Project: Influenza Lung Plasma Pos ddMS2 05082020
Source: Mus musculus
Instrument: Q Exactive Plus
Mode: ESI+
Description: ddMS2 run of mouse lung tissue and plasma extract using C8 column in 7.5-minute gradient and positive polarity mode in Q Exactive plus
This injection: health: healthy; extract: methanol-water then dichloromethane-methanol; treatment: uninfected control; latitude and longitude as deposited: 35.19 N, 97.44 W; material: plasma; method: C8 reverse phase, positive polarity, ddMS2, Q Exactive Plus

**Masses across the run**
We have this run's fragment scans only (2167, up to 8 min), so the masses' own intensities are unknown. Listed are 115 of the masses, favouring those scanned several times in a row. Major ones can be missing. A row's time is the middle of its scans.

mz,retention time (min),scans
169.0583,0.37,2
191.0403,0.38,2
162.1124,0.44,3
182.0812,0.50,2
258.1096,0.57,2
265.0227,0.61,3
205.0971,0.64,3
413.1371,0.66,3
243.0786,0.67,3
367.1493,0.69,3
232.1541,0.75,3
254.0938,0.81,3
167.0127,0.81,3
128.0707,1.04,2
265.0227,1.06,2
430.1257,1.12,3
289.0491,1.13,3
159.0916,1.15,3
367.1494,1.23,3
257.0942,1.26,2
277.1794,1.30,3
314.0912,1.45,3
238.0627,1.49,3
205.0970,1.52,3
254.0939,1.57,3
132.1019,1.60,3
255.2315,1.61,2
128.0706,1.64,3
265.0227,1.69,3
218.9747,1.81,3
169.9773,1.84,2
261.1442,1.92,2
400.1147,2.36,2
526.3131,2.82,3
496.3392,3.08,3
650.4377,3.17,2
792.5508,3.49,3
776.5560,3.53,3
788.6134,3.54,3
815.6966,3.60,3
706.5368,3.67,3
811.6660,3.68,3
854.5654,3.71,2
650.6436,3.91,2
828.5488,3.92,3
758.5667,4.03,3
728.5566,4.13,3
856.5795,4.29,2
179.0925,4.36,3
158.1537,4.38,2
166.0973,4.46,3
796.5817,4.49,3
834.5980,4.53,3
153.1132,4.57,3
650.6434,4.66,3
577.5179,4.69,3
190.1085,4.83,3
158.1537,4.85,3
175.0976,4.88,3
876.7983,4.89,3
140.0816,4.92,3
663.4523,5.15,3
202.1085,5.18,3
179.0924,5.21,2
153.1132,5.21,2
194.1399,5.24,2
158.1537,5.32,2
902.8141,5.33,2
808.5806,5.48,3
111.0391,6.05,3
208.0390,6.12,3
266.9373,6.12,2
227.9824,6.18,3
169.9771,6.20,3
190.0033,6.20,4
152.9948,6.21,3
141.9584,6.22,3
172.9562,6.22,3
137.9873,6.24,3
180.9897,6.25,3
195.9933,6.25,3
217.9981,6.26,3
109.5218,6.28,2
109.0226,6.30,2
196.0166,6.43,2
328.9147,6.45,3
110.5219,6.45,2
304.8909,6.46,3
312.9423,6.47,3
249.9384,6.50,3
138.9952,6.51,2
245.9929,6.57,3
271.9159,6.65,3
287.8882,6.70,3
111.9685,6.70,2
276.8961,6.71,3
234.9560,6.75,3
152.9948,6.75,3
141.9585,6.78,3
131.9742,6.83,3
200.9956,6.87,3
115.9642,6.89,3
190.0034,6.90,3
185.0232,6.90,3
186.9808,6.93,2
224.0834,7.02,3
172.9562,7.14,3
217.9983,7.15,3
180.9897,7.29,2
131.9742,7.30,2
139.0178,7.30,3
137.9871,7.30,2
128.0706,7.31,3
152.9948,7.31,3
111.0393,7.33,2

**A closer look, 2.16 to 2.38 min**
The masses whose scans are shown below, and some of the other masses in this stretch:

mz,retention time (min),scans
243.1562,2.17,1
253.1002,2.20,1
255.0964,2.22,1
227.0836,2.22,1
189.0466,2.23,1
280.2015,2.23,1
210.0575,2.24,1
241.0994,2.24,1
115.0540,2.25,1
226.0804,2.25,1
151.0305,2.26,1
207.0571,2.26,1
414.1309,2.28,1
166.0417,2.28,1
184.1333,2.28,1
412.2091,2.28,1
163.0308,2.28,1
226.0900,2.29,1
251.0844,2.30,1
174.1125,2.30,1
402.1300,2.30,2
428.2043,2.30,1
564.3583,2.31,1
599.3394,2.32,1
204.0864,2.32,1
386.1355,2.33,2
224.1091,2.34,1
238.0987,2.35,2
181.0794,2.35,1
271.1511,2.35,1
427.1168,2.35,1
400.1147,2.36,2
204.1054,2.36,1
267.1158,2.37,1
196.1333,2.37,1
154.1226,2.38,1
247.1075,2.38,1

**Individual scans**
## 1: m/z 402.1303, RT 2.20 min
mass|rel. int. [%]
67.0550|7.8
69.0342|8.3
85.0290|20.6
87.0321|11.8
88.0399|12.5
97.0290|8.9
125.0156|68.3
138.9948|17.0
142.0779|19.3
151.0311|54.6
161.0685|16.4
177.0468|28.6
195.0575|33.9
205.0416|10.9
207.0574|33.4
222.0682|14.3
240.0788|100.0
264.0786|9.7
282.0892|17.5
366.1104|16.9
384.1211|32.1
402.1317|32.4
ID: Best ion formula, uncertain: C18H25ClNO7+.
Peaks: 67.0550: C5H7+; 69.0342: C4H5O+; 85.0290: C4H5O2+; 88.0399: C3H6NO2+; 97.0290: C5H5O2+; 125.0156: C7H6Cl+; 138.9948: C7H4ClO+; 142.0779: C11H10+•; 151.0311: C9H8Cl+; 177.0468: C11H10Cl+; 195.0575: C11H12ClO+; 205.0416: C12H10ClO+; 207.0574: C12H12ClO+; 222.0682: C12H13ClNO+; 240.0788: C12H15ClNO2+; 264.0786: C14H15ClNO2+; 282.0892: C14H17ClNO3+; 366.1104: C18H21ClNO5+ (loss of 2 H2O); 384.1211: C18H23ClNO6+ (loss of H2O); 402.1317: precursor

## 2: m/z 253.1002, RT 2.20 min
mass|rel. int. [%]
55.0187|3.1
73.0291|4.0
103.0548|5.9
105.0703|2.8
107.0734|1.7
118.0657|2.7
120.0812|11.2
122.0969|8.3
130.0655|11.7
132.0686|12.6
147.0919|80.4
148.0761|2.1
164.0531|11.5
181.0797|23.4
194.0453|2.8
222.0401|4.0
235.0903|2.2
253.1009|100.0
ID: Likely formula C12H16N2O2S ([M+H]+, ion C12H17N2O2S+).
Possible structures for C12H16N2O2S [M+H]+ (probability): Cc1cccc(C)c1N=C(N)SCCC(=O)O (in silico), p=17%; none of these, p=83%
Peaks: 73.0291: C3H5O2+; 103.0548: C8H7+; 120.0812: C8H10N+; 122.0969: C8H12N+; 130.0655: C9H8N+; 132.0686: C8H8N2+•; 147.0919: C9H11N2+; 164.0531: C9H10NS+ (loss of C3H7NO2); 181.0797: C9H13N2S+ (loss of C3H4O2); 253.1009: precursor

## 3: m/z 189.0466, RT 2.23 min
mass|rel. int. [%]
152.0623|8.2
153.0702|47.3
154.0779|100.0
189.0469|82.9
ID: Composition C12H10Cl+; not identified further.
Possible structures (probability): 1-(8-chloronaphthalen-1-yl)ethanol, CC(O)c1cccc2cccc(Cl)c12 as [M+H-H2O]+, p=14%; Clc1ccc(-c2ccccc2)cc1 as [M+H]+, p=5%; none of these, p=81%
Peaks: 153.0702: C12H9+ (loss of HCl); 154.0779: C12H10+•; 189.0469: precursor

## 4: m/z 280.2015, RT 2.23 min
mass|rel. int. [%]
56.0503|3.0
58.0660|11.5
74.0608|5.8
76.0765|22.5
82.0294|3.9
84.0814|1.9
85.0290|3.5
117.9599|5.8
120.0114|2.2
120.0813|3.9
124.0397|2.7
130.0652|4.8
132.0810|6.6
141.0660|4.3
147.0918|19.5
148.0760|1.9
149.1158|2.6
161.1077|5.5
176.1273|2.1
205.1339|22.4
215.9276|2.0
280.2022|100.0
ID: Ranked ion formulas (unconfirmed): C15H26N3O2+, score 0.57. The first would be C15H25N3O2 as [M+H]+. Under C15H26N3O2+: peaks explained: 205.1339 C12H17N2O+, 161.1077 C10H13N2+, 148.0760 C9H10NO+, 147.0918 C9H11N2+, 141.0660 C6H9N2O2+, 132.0810 C9H10N+, 130.0652 C9H8N+, 124.0397 C6H6NO2+, 120.0813 C8H10N+, 85.0290 C4H5O2+, 84.0814 C5H10N+, 82.0294 C4H4NO+, 76.0765 C3H10NO+, 74.0608 C3H8NO+, 58.0660 C3H8N+, 56.0503 C3H6N+.

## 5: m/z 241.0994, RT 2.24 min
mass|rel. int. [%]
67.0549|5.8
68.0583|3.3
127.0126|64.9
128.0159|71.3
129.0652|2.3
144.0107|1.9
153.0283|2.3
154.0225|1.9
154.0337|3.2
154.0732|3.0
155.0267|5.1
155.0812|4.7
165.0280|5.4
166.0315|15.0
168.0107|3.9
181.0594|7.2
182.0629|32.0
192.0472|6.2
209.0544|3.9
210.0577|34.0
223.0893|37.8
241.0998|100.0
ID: Likely iron adduct ion: FeC10H21N2O+.

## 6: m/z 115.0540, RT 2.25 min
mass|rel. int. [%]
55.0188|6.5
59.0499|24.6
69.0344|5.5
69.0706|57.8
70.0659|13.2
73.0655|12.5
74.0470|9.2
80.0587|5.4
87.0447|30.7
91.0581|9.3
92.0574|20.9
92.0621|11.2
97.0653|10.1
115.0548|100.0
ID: Unassigned.

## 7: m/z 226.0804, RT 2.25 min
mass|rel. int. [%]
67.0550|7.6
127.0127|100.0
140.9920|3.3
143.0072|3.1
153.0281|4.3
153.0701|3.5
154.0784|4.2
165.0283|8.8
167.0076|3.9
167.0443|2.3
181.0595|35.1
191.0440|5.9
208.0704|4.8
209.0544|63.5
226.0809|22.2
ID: Best ion formula, uncertain: C12H15ClNO+. What was isolated is the M+2 isotope of that ion.

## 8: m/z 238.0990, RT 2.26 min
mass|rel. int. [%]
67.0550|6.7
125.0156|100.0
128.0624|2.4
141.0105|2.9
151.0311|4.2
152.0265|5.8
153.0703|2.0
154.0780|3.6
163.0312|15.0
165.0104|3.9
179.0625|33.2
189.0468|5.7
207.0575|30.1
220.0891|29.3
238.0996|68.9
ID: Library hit: Ketamine; C13H16ClNO; [M+H]+; CNC1(c2ccccc2Cl)CCCCC1=O.
Peaks: 67.0550: C5H7+; 125.0156: C7H6Cl+ chlorobenzyl; 141.0105: C7H6ClO+ (loss of C6H11N); 151.0311: C9H8Cl+ (loss of C4H9NO); 152.0265: C8H7ClN+ (loss of C5H10O); 163.0312: C10H8Cl+ (loss of C3H9NO); 165.0104: C9H6ClO+ (loss of C4H11N); 179.0625: C11H12Cl+ (loss of C2H5NO); 189.0468: C12H10Cl+; 207.0575: C12H12ClO+ (loss of CH5N); 220.0891: C13H15ClN+ (loss of H2O); 238.0996: precursor

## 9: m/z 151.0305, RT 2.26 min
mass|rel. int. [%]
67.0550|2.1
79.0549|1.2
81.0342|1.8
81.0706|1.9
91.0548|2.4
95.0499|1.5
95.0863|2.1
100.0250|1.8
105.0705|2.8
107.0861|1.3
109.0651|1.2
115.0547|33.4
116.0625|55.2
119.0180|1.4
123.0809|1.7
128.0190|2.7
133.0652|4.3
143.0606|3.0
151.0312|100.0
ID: Composition C9H8Cl+; not identified further. This scan alone may not settle the call.
Peaks: 91.0548: C7H7+ (loss of C2HCl); 115.0547: C9H7+ (loss of HCl); 116.0625: C9H8+•; 151.0312: precursor

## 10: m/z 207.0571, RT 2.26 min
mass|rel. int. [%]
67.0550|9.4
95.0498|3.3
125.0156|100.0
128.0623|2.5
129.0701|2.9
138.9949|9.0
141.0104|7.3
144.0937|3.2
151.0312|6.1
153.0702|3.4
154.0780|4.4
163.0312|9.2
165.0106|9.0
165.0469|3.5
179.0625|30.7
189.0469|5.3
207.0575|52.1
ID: Composition C12H12ClO+; not identified further. May be an in-source fragment.
Peaks: 67.0550: C5H7+; 125.0156: C7H6Cl+ (loss of C5H6O); 138.9949: C7H4ClO+ (loss of C5H8); 141.0104: C7H6ClO+ (loss of C5H6); 151.0312: C9H8Cl+ (loss of C3H4O); 163.0312: C10H8Cl+ (loss of C2H4O); 165.0106: C9H6ClO+ (loss of C3H6); 179.0625: C11H12Cl+ (loss of CO); 189.0469: C12H10Cl+ (loss of H2O); 207.0575: precursor

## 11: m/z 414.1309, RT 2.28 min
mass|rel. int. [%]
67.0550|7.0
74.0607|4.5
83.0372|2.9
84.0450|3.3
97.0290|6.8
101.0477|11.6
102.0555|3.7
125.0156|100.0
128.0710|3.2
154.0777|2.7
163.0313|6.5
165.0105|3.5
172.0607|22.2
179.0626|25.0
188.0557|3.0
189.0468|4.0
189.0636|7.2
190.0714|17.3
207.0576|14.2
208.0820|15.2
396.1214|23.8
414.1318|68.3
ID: Likely formula C19H24ClNO7 ([M+H]+, ion C19H25ClNO7+).
Peaks: 67.0550: C5H7+; 74.0607: C3H8NO+; 97.0290: C5H5O2+; 125.0156: C7H6Cl+; 163.0313: C10H8Cl+; 172.0607: C7H10NO4+; 179.0626: C11H12Cl+; 189.0468: C12H10Cl+; 190.0714: C7H12NO5+; 207.0576: C12H12ClO+; 208.0820: C7H14NO6+; 396.1214: C19H23ClNO6+ (loss of H2O); 414.1318: precursor

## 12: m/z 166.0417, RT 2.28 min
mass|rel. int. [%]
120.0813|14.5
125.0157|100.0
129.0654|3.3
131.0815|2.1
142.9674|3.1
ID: Ranked ion formulas (unconfirmed): C9H9ClN+, score 0.82. The first would be C9H8ClN as [M+H]+.

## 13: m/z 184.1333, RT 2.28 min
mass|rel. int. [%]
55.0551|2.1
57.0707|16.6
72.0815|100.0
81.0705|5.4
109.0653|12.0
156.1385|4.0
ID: Composition C10H18NO2+; not identified further.
Possible structures for C10H19NO3 [M+H-H2O]+ (probability): Val-C5:0, CCCCC(=O)NC(C(=O)O)C(C)C, p=24%; CC(C)CC(=O)NC(C(=O)O)C(C)C, p=3%; none of these, p=73%
Peaks: 57.0707: C4H9+; 72.0815: C4H10N+; 81.0705: C6H9+; 109.0653: C7H9O+ (loss of C3H9NO); 156.1385: C9H18NO+ (loss of CO)

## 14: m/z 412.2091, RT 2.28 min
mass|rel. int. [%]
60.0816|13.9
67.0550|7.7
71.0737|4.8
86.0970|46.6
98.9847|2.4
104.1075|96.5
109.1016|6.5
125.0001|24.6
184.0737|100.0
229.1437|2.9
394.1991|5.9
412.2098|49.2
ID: Tentatively the lipid LPC 9:1;O (C17H34NO8P, [M+H]+).
Peaks: 60.0816: C3H10N+; 67.0550: C5H7+; 86.0970: C5H12N+; 104.1075: C5H14NO+; 109.1016: C8H13+; 125.0001: C2H6O4P+; 184.0737: C5H15NO4P+; 394.1991: C17H33NO7P+ (loss of H2O); 412.2098: precursor

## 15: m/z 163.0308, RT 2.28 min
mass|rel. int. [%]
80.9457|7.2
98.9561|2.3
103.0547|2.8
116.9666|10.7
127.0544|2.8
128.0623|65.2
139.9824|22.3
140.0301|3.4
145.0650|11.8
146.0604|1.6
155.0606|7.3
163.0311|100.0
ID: Likely formula C10H7Cl ([M+H]+, ion C10H8Cl+). This scan alone may not settle the call.
Peaks: 103.0547: C8H7+ (loss of C2HCl); 127.0544: C10H7+ (loss of HCl); 128.0623: C10H8+•; 163.0311: precursor

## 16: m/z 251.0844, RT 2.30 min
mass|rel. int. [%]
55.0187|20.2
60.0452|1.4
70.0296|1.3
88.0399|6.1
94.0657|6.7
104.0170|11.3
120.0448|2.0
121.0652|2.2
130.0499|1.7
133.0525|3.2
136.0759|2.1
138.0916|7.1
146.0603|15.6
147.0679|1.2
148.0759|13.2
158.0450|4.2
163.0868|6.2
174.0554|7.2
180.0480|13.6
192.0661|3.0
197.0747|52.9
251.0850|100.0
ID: Best ion formula, uncertain: C12H15N2O2S+. Another ion of the same compound would help confirm this.
Peaks: 55.0187: C3H3O+; 88.0399: C3H6NO2+; 94.0657: C6H8N+; 104.0170: C3H6NOS+; 121.0652: C8H9O+; 138.0916: C8H12NO+; 146.0603: C9H8NO+; 148.0759: C9H10NO+; 163.0868: C9H11N2O+ (loss of C3H4OS); 174.0554: C10H8NO2+ (loss of C2H7NS); 180.0480: C9H10NOS+ (loss of C3H5NO); 197.0747: C9H13N2OS+ (loss of C3H2O); 251.0850: precursor

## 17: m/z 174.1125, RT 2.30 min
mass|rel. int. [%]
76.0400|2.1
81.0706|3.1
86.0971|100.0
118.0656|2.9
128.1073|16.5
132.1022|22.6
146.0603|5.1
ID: [M+H]+ of C8H15NO3; a weak lead is N-acetyl-l-leucine, CC(=O)NC(CC(C)C)C(=O)O or something close to it. Class: Carboxylic acids and derivatives.
Peaks: 86.0971: C5H12N+ (loss of C3H4O3); 128.1073: C7H14NO+ (loss of CH2O2); 132.1022: C6H14NO2+ (loss of C2H2O)

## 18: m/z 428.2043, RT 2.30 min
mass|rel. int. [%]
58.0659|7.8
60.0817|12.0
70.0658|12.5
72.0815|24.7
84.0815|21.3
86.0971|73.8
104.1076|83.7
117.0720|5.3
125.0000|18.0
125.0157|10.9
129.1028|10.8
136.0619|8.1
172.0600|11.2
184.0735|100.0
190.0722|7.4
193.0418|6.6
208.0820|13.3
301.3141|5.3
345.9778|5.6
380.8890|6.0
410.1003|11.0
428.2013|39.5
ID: Likely the lipid LPC 9:1;O2 (C17H34NO9P, [M+H]+).
Peaks: 58.0659: C3H8N+; 60.0817: C3H10N+; 70.0658: C4H8N+; 72.0815: C4H10N+; 84.0815: C5H10N+; 86.0971: C5H12N+; 104.1076: C5H14NO+; 125.0000: C2H6O4P+; 136.0619: C4H10NO4+; 184.0735: C5H15NO4P+; 190.0722: C7H12NO5+; 208.0820: C7H14NO6+; 428.2013: precursor

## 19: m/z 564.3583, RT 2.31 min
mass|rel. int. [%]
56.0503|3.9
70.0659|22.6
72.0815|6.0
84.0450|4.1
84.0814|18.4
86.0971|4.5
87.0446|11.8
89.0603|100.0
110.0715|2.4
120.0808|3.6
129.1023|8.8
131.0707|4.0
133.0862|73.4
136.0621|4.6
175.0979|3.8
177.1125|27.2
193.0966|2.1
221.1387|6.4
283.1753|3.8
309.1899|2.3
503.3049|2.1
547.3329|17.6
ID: Composition C24H54NO13+; not identified further. Class: Organooxygen compounds.
Peaks: 87.0446: C4H7O2+; 89.0603: C4H9O2+; 133.0862: C6H13O3+; 177.1125: C8H17O4+; 221.1387: C10H21O5+; 547.3329: C24H51O13+ (loss of NH3)

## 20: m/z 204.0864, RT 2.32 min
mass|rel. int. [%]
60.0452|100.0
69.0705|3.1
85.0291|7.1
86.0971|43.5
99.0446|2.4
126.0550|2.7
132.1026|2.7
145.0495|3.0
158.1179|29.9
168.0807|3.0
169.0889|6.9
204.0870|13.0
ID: Composition C8H14NO5+; not identified further.
Peaks: 60.0452: C2H6NO+; 85.0291: C4H5O2+; 86.0971: C5H12N+; 204.0870: precursor

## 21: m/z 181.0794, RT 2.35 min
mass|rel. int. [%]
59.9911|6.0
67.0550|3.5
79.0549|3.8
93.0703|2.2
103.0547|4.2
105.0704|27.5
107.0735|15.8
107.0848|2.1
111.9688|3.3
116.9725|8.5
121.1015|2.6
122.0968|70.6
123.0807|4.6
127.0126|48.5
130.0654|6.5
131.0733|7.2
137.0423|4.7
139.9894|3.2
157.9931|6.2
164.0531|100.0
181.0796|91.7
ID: Likely formula C9H12N2S ([M+H]+, ion C9H13N2S+).
Possible structures for C9H12N2S [M+H]+ (probability): (2,6-dimethylphenyl)thiourea, Cc1cccc(C)c1NC(N)=S, p=45%; none of these, p=55%
Peaks: 59.9911: CH2NS+; 103.0547: C8H7+ (loss of CH6N2S); 105.0704: C8H9+ (loss of CH4N2S); 107.0735: C7H9N+•; 122.0968: C8H12N+ (loss of CHNS); 130.0654: C9H8N+; 137.0423: C8H9S+ (loss of CH4N2); 164.0531: C9H10NS+ (loss of NH3); 181.0796: precursor

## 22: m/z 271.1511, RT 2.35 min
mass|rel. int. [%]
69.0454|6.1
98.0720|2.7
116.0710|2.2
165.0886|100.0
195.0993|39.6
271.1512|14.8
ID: Low-mass fragments fit 69.0454 C3H5N2+. Ranked ion formulas (unconfirmed): C10H19N6O3+, score 0.41.

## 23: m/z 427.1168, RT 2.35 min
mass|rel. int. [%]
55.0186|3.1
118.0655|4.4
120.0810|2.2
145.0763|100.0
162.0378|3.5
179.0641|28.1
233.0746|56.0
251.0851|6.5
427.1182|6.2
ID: Low-mass fragments fit 145.0763 C9H9N2+. Ranked ion formulas (unconfirmed): C18H23N2O8S+, score 0.45.

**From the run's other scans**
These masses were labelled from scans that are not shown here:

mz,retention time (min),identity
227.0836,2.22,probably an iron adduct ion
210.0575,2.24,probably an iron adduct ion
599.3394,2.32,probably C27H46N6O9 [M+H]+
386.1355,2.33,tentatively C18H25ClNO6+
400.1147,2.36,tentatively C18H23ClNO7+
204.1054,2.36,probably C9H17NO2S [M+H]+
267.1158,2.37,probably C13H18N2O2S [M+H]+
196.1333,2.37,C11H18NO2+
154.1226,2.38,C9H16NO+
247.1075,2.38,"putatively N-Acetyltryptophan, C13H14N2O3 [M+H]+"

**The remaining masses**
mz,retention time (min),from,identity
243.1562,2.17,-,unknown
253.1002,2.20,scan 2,probably C12H16N2O2S [M+H]+
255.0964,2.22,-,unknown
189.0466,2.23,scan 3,C12H10Cl+
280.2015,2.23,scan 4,unknown
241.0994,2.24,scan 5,probably an iron adduct ion
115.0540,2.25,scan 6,unknown
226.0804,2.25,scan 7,perhaps an isotope peak of C12H15ClNO+
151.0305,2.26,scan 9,probably C9H8Cl+
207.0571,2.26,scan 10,C12H12ClO+
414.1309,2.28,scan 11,probably C19H24ClNO7 [M+H]+
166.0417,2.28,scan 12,unknown
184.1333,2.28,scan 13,C10H18NO2+
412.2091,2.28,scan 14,"tentatively LPC 9:1;O, C17H34NO8P [M+H]+"
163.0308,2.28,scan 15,probably C10H7Cl [M+H]+
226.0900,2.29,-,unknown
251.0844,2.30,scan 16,tentatively C12H15N2O2S+
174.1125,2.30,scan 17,"tentatively N-acetyl-l-leucine or an isomer, C8H15NO3 [M+H]+"
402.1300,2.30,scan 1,tentatively C18H25ClNO7+
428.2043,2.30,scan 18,"likely LPC 9:1;O2, C17H34NO9P [M+H]+"
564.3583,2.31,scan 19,C24H54NO13+
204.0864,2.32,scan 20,C8H14NO5+
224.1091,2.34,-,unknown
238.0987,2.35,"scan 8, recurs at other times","putatively Ketamine, C13H16ClNO [M+H]+ (perhaps background, or a peak's tail)"
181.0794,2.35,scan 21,probably C9H12N2S [M+H]+
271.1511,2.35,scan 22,unknown
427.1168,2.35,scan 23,unknown